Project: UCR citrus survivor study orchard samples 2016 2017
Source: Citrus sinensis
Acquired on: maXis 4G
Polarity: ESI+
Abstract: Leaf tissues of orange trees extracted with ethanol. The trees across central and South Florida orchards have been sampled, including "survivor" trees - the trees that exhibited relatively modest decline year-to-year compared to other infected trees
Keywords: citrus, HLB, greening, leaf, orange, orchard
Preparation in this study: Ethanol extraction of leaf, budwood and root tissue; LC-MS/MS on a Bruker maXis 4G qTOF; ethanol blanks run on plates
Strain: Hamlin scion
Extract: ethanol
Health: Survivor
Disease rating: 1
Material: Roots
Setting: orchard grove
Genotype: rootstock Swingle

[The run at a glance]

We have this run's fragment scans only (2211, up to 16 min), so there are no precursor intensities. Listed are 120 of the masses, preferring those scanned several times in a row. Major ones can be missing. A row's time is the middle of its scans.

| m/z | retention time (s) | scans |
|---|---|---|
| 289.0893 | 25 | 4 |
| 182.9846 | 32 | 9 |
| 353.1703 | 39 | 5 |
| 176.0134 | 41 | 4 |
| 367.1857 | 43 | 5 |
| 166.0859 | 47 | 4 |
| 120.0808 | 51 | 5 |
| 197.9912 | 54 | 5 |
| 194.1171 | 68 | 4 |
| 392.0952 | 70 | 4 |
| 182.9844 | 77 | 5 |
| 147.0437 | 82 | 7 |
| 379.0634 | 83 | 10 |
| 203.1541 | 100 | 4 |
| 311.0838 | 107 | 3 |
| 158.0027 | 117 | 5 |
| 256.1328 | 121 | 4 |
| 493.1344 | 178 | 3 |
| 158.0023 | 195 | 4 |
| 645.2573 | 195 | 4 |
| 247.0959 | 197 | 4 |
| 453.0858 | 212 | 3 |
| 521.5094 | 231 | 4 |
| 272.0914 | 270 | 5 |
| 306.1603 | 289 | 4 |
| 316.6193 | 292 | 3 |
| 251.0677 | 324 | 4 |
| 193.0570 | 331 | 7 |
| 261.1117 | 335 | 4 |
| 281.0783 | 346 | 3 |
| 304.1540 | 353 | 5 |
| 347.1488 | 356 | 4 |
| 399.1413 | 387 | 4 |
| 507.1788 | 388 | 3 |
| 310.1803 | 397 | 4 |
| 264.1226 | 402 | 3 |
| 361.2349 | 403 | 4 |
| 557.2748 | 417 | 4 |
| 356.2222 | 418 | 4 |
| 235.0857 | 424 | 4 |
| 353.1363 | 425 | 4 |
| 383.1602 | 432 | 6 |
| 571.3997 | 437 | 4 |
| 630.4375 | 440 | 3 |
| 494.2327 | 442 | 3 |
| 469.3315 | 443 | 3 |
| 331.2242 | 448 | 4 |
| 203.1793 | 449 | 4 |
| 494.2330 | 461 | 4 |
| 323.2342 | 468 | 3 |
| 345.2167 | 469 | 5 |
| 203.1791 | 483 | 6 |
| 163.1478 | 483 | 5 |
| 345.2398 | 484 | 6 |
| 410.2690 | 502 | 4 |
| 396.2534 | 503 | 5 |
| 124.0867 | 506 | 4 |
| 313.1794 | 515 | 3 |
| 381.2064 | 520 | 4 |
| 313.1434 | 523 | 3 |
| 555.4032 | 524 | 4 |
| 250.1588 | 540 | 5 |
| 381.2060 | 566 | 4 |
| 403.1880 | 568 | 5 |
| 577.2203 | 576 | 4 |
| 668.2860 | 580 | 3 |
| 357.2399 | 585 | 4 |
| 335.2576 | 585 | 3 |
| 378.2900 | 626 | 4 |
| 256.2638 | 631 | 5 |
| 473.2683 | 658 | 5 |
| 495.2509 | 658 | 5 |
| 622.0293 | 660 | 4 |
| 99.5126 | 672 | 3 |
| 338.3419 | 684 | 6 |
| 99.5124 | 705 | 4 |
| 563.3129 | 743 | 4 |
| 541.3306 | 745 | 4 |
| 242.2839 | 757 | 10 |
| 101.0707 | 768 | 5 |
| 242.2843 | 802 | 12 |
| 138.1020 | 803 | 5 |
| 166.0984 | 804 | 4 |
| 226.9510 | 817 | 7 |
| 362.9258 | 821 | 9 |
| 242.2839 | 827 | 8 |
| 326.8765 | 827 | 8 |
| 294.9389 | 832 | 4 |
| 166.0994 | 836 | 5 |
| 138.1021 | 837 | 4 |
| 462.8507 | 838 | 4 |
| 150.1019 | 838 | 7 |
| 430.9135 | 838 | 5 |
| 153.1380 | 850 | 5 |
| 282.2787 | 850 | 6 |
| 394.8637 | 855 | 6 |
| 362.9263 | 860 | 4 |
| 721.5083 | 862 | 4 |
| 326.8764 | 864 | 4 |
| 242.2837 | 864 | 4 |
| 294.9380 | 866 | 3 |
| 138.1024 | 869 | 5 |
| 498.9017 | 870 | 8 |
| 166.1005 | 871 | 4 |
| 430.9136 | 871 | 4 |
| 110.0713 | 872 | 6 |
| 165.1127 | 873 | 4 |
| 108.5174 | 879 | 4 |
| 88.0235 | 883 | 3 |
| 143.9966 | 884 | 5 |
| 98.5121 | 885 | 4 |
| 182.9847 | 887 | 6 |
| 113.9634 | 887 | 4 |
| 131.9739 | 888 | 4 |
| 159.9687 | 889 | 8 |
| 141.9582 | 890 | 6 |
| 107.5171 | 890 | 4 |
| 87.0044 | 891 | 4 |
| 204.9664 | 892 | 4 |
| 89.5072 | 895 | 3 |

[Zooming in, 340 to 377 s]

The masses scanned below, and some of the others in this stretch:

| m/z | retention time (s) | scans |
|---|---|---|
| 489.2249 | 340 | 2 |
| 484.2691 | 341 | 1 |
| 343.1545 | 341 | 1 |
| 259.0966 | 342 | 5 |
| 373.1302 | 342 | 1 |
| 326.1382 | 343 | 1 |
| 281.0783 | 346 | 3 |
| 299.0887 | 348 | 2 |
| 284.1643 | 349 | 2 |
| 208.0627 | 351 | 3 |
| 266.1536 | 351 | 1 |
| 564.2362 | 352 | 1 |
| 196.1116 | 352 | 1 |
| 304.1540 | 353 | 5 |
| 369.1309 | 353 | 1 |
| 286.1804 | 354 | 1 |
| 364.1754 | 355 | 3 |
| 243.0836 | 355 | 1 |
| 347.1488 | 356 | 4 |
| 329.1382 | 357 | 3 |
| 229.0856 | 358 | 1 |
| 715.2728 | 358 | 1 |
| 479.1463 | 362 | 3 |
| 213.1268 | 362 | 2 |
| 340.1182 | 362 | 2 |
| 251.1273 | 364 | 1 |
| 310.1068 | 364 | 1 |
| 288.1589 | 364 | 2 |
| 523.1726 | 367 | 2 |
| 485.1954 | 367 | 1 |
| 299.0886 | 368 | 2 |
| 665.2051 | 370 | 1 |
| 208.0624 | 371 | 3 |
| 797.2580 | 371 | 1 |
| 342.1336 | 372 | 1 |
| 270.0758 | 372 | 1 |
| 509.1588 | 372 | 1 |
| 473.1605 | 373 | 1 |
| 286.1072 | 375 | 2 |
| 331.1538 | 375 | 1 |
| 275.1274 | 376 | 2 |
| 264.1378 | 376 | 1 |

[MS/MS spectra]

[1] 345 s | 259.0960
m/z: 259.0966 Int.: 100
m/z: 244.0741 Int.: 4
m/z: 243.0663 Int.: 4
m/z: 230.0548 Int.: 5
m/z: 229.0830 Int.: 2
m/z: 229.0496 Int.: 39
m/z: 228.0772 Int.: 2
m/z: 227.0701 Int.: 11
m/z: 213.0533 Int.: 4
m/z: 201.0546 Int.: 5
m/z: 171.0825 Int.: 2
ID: Composition C15H15O4+; not identified further.
Assigned peaks:
- 201.0546 = C12H9O3+ loss of C3H6O
- 213.0533 = C13H9O3+ loss of C2H6O
- 227.0701 = C14H11O3+ loss of CH4O
- 229.0496 = C13H9O4+ loss of C2H6
- 243.0663 = C14H11O4+ loss of CH4
- 259.0966 = precursor

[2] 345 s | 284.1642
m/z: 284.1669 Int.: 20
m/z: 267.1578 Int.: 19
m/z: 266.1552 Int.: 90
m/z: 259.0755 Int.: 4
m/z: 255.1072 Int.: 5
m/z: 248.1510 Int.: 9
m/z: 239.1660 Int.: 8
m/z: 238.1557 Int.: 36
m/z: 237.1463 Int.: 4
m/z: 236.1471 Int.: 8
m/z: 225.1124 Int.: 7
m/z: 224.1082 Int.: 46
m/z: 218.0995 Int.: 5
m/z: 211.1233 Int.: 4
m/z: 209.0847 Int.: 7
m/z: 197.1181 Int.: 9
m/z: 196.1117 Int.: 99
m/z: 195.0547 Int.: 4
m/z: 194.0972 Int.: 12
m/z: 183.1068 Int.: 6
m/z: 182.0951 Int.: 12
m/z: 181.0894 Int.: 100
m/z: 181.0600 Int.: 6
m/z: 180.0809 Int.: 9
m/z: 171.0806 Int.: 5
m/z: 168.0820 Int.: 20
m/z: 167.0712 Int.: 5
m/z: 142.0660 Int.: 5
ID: Ion C18H22NO2+, likely [M+H]+ of C18H21NO2; structure open.
Assigned peaks:
- 142.0660 = C10H8N+
- 171.0806 = C12H11O+
- 180.0809 = C13H10N+
- 194.0972 = C14H12N+ loss of C4H10O2
- 196.1117 = C14H14N+ loss of C4H8O2
- 224.1082 = C15H14NO+ loss of C3H8O
- 266.1552 = C18H20NO+ loss of H2O
- 284.1669 = precursor

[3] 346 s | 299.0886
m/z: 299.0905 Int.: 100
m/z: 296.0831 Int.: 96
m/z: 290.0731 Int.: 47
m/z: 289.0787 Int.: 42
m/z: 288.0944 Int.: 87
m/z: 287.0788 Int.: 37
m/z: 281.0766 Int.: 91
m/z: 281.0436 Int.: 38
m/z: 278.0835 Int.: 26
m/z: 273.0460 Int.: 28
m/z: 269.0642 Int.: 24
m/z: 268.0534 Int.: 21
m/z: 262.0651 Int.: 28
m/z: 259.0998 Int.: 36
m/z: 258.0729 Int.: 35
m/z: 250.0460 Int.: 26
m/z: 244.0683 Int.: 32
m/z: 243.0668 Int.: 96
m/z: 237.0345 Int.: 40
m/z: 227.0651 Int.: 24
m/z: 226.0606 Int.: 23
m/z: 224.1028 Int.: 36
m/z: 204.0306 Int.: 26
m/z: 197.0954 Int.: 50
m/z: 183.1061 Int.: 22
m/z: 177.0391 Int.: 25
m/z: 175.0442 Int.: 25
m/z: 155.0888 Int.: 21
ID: Ion formula probably C15H16NaO5+. A better scan would help confirm this. Much of the strong signal is not assigned to this ion.

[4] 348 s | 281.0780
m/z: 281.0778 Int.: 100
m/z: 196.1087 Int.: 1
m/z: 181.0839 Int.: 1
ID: Ion formula probably C15H14NaO4+. A better scan would help confirm this.

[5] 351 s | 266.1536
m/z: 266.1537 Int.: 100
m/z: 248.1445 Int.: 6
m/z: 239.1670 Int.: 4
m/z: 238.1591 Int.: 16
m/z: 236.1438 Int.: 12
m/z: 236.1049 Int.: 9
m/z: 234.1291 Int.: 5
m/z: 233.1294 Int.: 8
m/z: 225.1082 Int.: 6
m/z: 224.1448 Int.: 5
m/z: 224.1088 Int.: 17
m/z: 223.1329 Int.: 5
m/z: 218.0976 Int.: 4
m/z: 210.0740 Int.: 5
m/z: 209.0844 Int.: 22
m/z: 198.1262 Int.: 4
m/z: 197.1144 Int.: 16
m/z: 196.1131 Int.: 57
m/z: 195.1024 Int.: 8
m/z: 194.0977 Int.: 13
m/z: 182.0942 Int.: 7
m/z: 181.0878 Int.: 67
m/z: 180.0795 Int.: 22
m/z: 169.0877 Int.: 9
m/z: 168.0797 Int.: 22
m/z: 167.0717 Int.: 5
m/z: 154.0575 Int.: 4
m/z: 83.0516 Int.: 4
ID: Elutes with scan 2, and together they fit one molecule, C18H21NO2, as [M+H]+ there and [M+H-H2O]+ here. That would make the ion C18H20NO+.
Assigned peaks:
- 168.0797 = C12H10N+ loss of C6H10O
- 180.0795 = C13H10N+ loss of C5H10O
- 194.0977 = C14H12N+ loss of C4H8O
- 196.1131 = C14H14N+ loss of C4H6O
- 198.1262 = C14H16N+ loss of C4H4O
- 218.0976 = C16H12N+
- 224.1448 = C16H18N+ loss of C2H2O
- 234.1291 = C17H16N+ loss of CH4O
- 236.1049 = C16H14NO+ loss of C2H6
- 236.1438 = C17H18N+ loss of CH2O
- 238.1591 = C17H20N+ loss of CO
- 248.1445 = C18H18N+ loss of H2O
- 266.1537 = precursor

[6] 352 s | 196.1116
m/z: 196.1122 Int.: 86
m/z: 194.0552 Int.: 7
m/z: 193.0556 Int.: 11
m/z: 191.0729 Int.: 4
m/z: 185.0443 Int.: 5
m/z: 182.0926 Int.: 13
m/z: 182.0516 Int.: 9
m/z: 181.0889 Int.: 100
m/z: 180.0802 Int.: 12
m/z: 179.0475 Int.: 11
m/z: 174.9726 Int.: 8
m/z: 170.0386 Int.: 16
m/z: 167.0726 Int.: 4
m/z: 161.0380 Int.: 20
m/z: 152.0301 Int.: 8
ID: Ion formula probably C14H14N+.
Assigned peaks:
- 180.0802 = C13H10N+ loss of CH4
- 196.1122 = precursor

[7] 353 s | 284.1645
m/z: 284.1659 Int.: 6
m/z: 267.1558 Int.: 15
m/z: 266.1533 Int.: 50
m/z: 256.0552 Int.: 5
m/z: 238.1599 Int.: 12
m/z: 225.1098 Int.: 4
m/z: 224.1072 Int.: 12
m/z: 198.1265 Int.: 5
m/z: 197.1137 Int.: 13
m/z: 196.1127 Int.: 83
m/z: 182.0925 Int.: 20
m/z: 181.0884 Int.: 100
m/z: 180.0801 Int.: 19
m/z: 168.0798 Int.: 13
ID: Ion C18H22NO2+, likely [M+H]+ of C18H21NO2; structure open.
Assigned peaks:
- 168.0798 = C12H10N+
- 180.0801 = C13H10N+
- 196.1127 = C14H14N+ loss of C4H8O2
- 198.1265 = C14H16N+ loss of C4H6O2
- 224.1072 = C15H14NO+ loss of C3H8O
- 238.1599 = C17H20N+ loss of CH2O2
- 266.1533 = C18H20NO+ loss of H2O
- 284.1659 = precursor

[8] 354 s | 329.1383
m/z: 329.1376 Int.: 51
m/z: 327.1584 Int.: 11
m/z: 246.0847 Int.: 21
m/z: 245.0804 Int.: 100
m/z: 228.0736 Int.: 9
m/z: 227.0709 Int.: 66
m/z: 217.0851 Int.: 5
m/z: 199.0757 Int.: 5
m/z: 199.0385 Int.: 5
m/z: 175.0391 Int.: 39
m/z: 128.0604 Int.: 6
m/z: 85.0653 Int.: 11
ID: Composition C19H21O5+; not identified further. Likely class: Coumarins and derivatives.
Possible structures for C19H22O6 [M+H-H2O]+ (probability):
- CC(C)CC(=O)OC1C(O)c2c(ccc3ccc(=O)oc23)OC1(C)C (0.13)
- not listed (0.87)
Assigned peaks:
- 85.0653 = C5H9O+
- 175.0391 = C10H7O3+
- 199.0385 = C12H7O3+
- 199.0757 = C13H11O2+
- 217.0851 = C13H13O3+
- 227.0709 = C14H11O3+
- 245.0804 = C14H13O4+ loss of C5H8O
- 329.1376 = precursor

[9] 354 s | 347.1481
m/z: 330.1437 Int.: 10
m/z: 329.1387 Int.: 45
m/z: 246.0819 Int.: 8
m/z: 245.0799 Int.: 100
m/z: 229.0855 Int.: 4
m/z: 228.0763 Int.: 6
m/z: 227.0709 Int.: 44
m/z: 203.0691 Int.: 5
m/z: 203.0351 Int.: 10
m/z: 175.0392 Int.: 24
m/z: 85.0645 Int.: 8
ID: Ion C19H23O6+, likely [M+H]+ of C19H22O6; structure open. Likely class: Coumarins and derivatives.
Possible structures for C19H22O6 [M+H]+ (probability):
- CC(C)CC(=O)OC1C(O)c2c(ccc3ccc(=O)oc23)OC1(C)C (0.47)
- CCC(C)C(=O)OC1C(O)c2c(ccc3ccc(=O)oc23)OC1(C)C (0.08)
- CC(C)CC(=O)OC1c2c(ccc3ccc(=O)oc23)OC(C)(C)C1O (0.03)
- not listed (0.42)
Assigned peaks:
- 85.0645 = C5H9O+
- 175.0392 = C10H7O3+
- 203.0351 = C11H7O4+
- 203.0691 = C12H11O3+
- 227.0709 = C14H11O3+
- 229.0855 = C14H13O3+
- 245.0799 = C14H13O4+
- 329.1387 = C19H21O5+ loss of H2O

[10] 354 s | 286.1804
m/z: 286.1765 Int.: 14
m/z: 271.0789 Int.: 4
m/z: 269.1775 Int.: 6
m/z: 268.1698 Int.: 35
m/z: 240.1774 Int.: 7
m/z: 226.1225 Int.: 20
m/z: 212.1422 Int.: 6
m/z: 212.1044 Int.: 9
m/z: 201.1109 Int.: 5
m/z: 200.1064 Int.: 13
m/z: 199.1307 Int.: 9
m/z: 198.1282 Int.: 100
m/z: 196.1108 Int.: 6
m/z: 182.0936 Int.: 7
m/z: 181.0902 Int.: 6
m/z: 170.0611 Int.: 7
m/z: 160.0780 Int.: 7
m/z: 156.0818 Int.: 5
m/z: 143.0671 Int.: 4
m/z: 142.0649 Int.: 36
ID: Ion C18H24NO2+, likely [M+H]+ of C18H23NO2; structure open.
Assigned peaks:
- 142.0649 = C10H8N+
- 156.0818 = C11H10N+
- 170.0611 = C11H8NO+
- 196.1108 = C14H14N+ loss of C4H10O2
- 198.1282 = C14H16N+ loss of C4H8O2
- 200.1064 = C13H14NO+ loss of C5H10O
- 212.1422 = C15H18N+ loss of C3H6O2
- 226.1225 = C15H16NO+ loss of C3H8O
- 268.1698 = C18H22NO+ loss of H2O
- 286.1765 = precursor

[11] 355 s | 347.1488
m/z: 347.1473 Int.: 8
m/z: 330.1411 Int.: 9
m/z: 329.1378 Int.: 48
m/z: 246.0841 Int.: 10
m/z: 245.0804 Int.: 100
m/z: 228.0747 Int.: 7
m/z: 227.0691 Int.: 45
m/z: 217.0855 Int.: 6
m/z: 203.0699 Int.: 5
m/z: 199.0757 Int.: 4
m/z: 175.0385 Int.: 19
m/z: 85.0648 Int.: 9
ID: Ion C19H23O6+, likely [M+H]+ of C19H22O6; structure open. Likely class: Coumarins and derivatives.
Possible structures for C19H22O6 [M+H]+ (probability):
- CC(C)CC(=O)OC1C(O)c2c(ccc3ccc(=O)oc23)OC1(C)C (0.47)
- CCC(C)C(=O)OC1C(O)c2c(ccc3ccc(=O)oc23)OC1(C)C (0.08)
- CC(C)CC(=O)OC1c2c(ccc3ccc(=O)oc23)OC(C)(C)C1O (0.03)
- not listed (0.42)
Assigned peaks:
- 85.0648 = C5H9O+
- 175.0385 = C10H7O3+
- 199.0757 = C13H11O2+
- 203.0699 = C12H11O3+
- 217.0855 = C13H13O3+
- 227.0691 = C14H11O3+
- 245.0804 = C14H13O4+
- 329.1378 = C19H21O5+ loss of H2O
- 347.1473 = precursor

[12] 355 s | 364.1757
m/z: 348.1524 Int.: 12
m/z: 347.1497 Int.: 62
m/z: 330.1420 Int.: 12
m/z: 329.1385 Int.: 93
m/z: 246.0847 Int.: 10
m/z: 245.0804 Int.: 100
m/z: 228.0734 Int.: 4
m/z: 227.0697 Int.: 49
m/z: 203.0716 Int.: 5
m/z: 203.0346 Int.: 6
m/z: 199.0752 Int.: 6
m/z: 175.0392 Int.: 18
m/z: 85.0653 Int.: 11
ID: Appears at about the same time as scan 9, and the two masses fit one molecule, C19H22O6, as [M+H]+ there and [M+NH4]+ here. [M+NH4]+ of C19H22O6; a weak lead is CC(C)CC(=O)OC1C(O)c2c(ccc3ccc(=O)oc23)OC1(C)C or something close to it.
Possible structures for C19H22O6 [M+NH4]+ (probability):
- CC(C)CC(=O)OC1C(O)c2c(ccc3ccc(=O)oc23)OC1(C)C (0.34)
- CC(C)CC(=O)OC1c2c(ccc3ccc(=O)oc23)OC(C)(C)C1O (0.08)
- CCC(C)C(=O)OC1C(O)c2c(ccc3ccc(=O)oc23)OC1(C)C (0.06)
- CCC(C)C(=O)OC1c2c(ccc3ccc(=O)oc23)OC(C)(C)C1O (0.03)
- not listed (0.49)
Assigned peaks:
- 85.0653 = C5H9O+
- 175.0392 = C10H7O3+
- 199.0752 = C13H11O2+
- 203.0346 = C11H7O4+
- 203.0716 = C12H11O3+
- 245.0804 = C14H13O4+
- 329.1385 = C19H21O5+ loss of H2O + NH3
- 347.1497 = C19H23O6+ loss of NH3

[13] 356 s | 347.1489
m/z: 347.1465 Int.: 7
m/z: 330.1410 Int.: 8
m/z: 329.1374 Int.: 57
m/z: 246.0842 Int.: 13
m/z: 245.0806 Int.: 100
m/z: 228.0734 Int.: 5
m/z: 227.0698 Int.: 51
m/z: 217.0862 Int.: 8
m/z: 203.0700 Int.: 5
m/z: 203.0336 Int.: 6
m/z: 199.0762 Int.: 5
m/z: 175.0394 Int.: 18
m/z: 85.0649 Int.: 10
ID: Appears at about the same time as scan 12, and the two masses fit one molecule, C19H22O6, as [M+NH4]+ there and [M+H]+ here. So this ion is probably C19H23O6+.
Possible structures for C19H22O6 [M+H]+ (probability):
- CC(C)CC(=O)OC1C(O)c2c(ccc3ccc(=O)oc23)OC1(C)C (0.47)
- CCC(C)C(=O)OC1C(O)c2c(ccc3ccc(=O)oc23)OC1(C)C (0.08)
- CC(C)CC(=O)OC1c2c(ccc3ccc(=O)oc23)OC(C)(C)C1O (0.03)
- not listed (0.42)
Assigned peaks:
- 85.0649 = C5H9O+
- 175.0394 = C10H7O3+
- 199.0762 = C13H11O2+
- 203.0336 = C11H7O4+
- 203.0700 = C12H11O3+
- 217.0862 = C13H13O3+
- 227.0698 = C14H11O3+
- 245.0806 = C14H13O4+
- 329.1374 = C19H21O5+ loss of H2O
- 347.1465 = precursor

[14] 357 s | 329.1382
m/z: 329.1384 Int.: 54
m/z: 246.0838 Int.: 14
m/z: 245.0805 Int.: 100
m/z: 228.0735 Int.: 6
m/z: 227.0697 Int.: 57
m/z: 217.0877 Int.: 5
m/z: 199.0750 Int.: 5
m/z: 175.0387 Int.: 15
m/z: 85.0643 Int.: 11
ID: Appears at about the same time as scan 12, and together they fit one molecule, C19H22O6, as [M+NH4]+ there and [M+H-H2O]+ here. The ion is then C19H21O5+.
Possible structures for C19H22O6 [M+H-H2O]+ (probability):
- CC(C)CC(=O)OC1C(O)c2c(ccc3ccc(=O)oc23)OC1(C)C (0.13)
- not listed (0.87)
Assigned peaks:
- 85.0643 = C5H9O+
- 175.0387 = C10H7O3+
- 199.0750 = C13H11O2+
- 227.0697 = C14H11O3+
- 245.0805 = C14H13O4+ loss of C5H8O
- 329.1384 = precursor

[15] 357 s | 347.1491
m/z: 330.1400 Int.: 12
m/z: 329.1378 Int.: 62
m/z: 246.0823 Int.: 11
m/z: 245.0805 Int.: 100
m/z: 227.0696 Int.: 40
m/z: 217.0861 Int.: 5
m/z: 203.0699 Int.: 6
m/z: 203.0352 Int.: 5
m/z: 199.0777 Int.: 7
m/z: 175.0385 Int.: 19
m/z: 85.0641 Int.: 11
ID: Elutes with scan 12, and the two masses fit one molecule, C19H22O6, as [M+NH4]+ there and [M+H]+ here. That would make the ion C19H23O6+.
Possible structures for C19H22O6 [M+H]+ (probability):
- CC(C)CC(=O)OC1C(O)c2c(ccc3ccc(=O)oc23)OC1(C)C (0.47)
- CCC(C)C(=O)OC1C(O)c2c(ccc3ccc(=O)oc23)OC1(C)C (0.08)
- CC(C)CC(=O)OC1c2c(ccc3ccc(=O)oc23)OC(C)(C)C1O (0.03)
- not listed (0.42)
Assigned peaks:
- 85.0641 = C5H9O+
- 175.0385 = C10H7O3+
- 203.0352 = C11H7O4+
- 203.0699 = C12H11O3+
- 217.0861 = C13H13O3+
- 227.0696 = C14H11O3+
- 245.0805 = C14H13O4+
- 329.1378 = C19H21O5+ loss of H2O

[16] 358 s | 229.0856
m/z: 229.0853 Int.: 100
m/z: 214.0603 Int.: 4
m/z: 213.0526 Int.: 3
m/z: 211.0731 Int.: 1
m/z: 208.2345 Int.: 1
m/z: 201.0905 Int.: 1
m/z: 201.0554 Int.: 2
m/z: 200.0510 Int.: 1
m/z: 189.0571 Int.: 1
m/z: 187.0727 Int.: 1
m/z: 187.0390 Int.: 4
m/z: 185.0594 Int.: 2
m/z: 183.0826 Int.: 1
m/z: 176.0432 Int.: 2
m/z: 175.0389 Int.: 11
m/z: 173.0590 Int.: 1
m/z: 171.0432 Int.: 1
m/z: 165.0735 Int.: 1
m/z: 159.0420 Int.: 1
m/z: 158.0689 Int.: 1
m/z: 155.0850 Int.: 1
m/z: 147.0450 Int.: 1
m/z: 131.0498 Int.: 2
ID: Composition C14H13O3+; not identified further. Likely class: Coumarins and derivatives.
Assigned peaks:
- 131.0498 = C9H7O+ loss of C5H6O2
- 147.0450 = C9H7O2+ loss of C5H6O
- 155.0850 = C12H11+ loss of C2H2O3
- 171.0432 = C11H7O2+ loss of C3H6O
- 173.0590 = C11H9O2+ loss of C3H4O
- 175.0389 = C10H7O3+ loss of C4H6
- 185.0594 = C12H9O2+ loss of C2H4O
- 187.0390 = C11H7O3+ loss of C3H6
- 201.0554 = C12H9O3+ loss of C2H4
- 201.0905 = C13H13O2+ loss of CO
- 211.0731 = C14H11O2+ loss of H2O
- 213.0526 = C13H9O3+ loss of CH4
- 229.0853 = precursor

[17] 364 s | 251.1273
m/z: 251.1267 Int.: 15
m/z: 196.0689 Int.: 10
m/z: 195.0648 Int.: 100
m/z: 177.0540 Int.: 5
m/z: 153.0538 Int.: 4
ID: Ion C14H19O4+, likely [M+H]+ of C14H18O4; structure open.
Assigned peaks:
- 153.0538 = C8H9O3+ loss of C6H10O
- 177.0540 = C10H9O3+ loss of C4H10O
- 195.0648 = C10H11O4+ loss of C4H8
- 251.1267 = precursor

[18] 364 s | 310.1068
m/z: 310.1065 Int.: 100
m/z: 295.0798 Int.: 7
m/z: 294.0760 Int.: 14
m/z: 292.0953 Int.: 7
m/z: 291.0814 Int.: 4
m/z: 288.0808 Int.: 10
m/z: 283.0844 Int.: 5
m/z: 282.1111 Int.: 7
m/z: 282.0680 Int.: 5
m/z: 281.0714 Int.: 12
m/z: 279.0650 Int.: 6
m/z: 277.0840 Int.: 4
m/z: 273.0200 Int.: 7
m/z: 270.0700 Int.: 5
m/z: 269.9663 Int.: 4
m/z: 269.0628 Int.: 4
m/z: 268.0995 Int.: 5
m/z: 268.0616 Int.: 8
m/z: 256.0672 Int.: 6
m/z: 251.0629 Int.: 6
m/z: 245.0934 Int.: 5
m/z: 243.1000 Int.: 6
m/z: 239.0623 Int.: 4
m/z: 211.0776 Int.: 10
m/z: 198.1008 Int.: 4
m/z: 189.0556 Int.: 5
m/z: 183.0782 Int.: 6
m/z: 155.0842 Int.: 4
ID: Ion formula probably C18H16NO4+.

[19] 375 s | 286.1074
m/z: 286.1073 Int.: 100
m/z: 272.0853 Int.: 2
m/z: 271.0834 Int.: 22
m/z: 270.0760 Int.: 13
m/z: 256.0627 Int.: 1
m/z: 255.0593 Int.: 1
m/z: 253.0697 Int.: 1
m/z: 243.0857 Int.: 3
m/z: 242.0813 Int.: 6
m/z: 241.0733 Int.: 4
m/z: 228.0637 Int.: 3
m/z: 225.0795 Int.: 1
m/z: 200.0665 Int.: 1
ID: Ion C16H16NO4+, likely [M+H]+ of C16H15NO4; structure open.
Assigned peaks:
- 228.0637 = C13H10NO3+ loss of C3H6O
- 242.0813 = C14H12NO3+ loss of C2H4O
- 270.0760 = C15H12NO4+ loss of CH4
- 286.1073 = precursor

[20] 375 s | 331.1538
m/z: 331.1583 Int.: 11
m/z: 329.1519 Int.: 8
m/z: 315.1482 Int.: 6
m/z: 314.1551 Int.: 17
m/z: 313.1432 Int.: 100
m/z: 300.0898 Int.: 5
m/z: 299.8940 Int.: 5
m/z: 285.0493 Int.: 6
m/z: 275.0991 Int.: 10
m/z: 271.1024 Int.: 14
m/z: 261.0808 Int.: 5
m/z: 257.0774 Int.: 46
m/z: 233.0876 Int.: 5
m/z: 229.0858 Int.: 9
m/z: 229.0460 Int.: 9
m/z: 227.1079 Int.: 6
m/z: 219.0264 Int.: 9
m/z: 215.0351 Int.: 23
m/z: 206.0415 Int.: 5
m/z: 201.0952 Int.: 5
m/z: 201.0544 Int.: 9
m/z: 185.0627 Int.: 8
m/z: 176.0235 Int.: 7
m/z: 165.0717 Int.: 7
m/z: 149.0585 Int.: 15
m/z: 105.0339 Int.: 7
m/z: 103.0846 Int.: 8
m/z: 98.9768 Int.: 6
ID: Composition C19H23O5+; not identified further.
Assigned peaks:
- 105.0339 = C7H5O+
- 149.0585 = C9H9O2+
- 201.0544 = C12H9O3+
- 215.0351 = C12H7O4+
- 219.0264 = C11H7O5+
- 227.1079 = C15H15O2+
- 229.0858 = C14H13O3+
- 313.1432 = C19H21O4+ loss of H2O

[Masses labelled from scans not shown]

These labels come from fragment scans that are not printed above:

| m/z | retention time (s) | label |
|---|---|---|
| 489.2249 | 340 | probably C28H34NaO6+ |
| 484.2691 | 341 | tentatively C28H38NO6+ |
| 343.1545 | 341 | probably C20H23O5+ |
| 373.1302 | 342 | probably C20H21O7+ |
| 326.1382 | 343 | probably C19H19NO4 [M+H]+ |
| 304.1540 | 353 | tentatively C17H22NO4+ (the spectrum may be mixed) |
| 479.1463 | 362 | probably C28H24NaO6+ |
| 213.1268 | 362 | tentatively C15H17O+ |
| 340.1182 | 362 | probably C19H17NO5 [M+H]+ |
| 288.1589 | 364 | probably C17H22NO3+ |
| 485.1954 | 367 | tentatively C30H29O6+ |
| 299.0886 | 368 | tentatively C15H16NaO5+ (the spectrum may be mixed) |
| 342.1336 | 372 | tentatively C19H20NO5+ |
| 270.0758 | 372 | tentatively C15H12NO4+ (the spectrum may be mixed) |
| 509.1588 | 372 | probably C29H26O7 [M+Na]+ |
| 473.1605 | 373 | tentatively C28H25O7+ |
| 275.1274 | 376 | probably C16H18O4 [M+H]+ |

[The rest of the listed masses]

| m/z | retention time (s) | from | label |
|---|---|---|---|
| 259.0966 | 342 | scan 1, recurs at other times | C15H15O4+ (perhaps background, or a peak's tail) |
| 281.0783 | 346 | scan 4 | tentatively C15H14NaO4+ |
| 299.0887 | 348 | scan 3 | tentatively C15H16NaO5+ (the spectrum may be mixed) |
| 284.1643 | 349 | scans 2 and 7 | probably C18H21NO2 [M+H]+ |
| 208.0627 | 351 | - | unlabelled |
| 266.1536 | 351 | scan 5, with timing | probably [M+H-H2O]+ of the molecule that gives 284.1643 (C18H21NO2) |
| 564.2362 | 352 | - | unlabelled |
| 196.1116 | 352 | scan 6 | tentatively C14H14N+ |
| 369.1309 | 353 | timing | probably [M+Na]+ of the molecule that gives 364.1754 (C19H22O6) |
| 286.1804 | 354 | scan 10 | probably C18H23NO2 [M+H]+ |
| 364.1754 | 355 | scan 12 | tentatively CC(C)CC(=O)OC1C(O)c2c(ccc3ccc(=O)oc23)OC1(C)C or an isomer, C19H22O6 [M+NH4]+ |
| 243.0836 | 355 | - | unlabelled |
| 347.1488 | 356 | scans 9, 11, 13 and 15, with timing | probably [M+H]+ of the molecule that gives 364.1754 (C19H22O6) |
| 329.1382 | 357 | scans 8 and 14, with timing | probably [M+H-H2O]+ of the molecule that gives 364.1754 (C19H22O6) |
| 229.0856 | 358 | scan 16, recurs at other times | C14H13O3+ (perhaps background, or a peak's tail) |
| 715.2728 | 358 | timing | probably [2M+Na]+ of the molecule that gives 364.1754 (C19H22O6) |
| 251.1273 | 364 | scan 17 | probably C14H18O4 [M+H]+ |
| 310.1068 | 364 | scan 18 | tentatively C18H16NO4+ |
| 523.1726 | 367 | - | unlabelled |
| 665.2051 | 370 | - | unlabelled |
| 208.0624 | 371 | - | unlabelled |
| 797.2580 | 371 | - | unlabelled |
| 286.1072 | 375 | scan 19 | probably C16H15NO4 [M+H]+ |
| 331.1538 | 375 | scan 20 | C19H23O5+ |
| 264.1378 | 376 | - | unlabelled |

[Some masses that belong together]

- At 349 s, 2 masses probably come from one molecule, C18H21NO2: 284.1643 [M+H]+ and 266.1536 [M+H-H2O]+.
- At 355 s, 5 masses probably come from one molecule, tentatively CC(C)CC(=O)OC1C(O)c2c(ccc3ccc(=O)oc23)OC1(C)C or an isomer (C19H22O6): 364.1754 [M+NH4]+, 347.1488 [M+H]+, 369.1309 [M+Na]+, 329.1382 [M+H-H2O]+ and 715.2728 [2M+Na]+.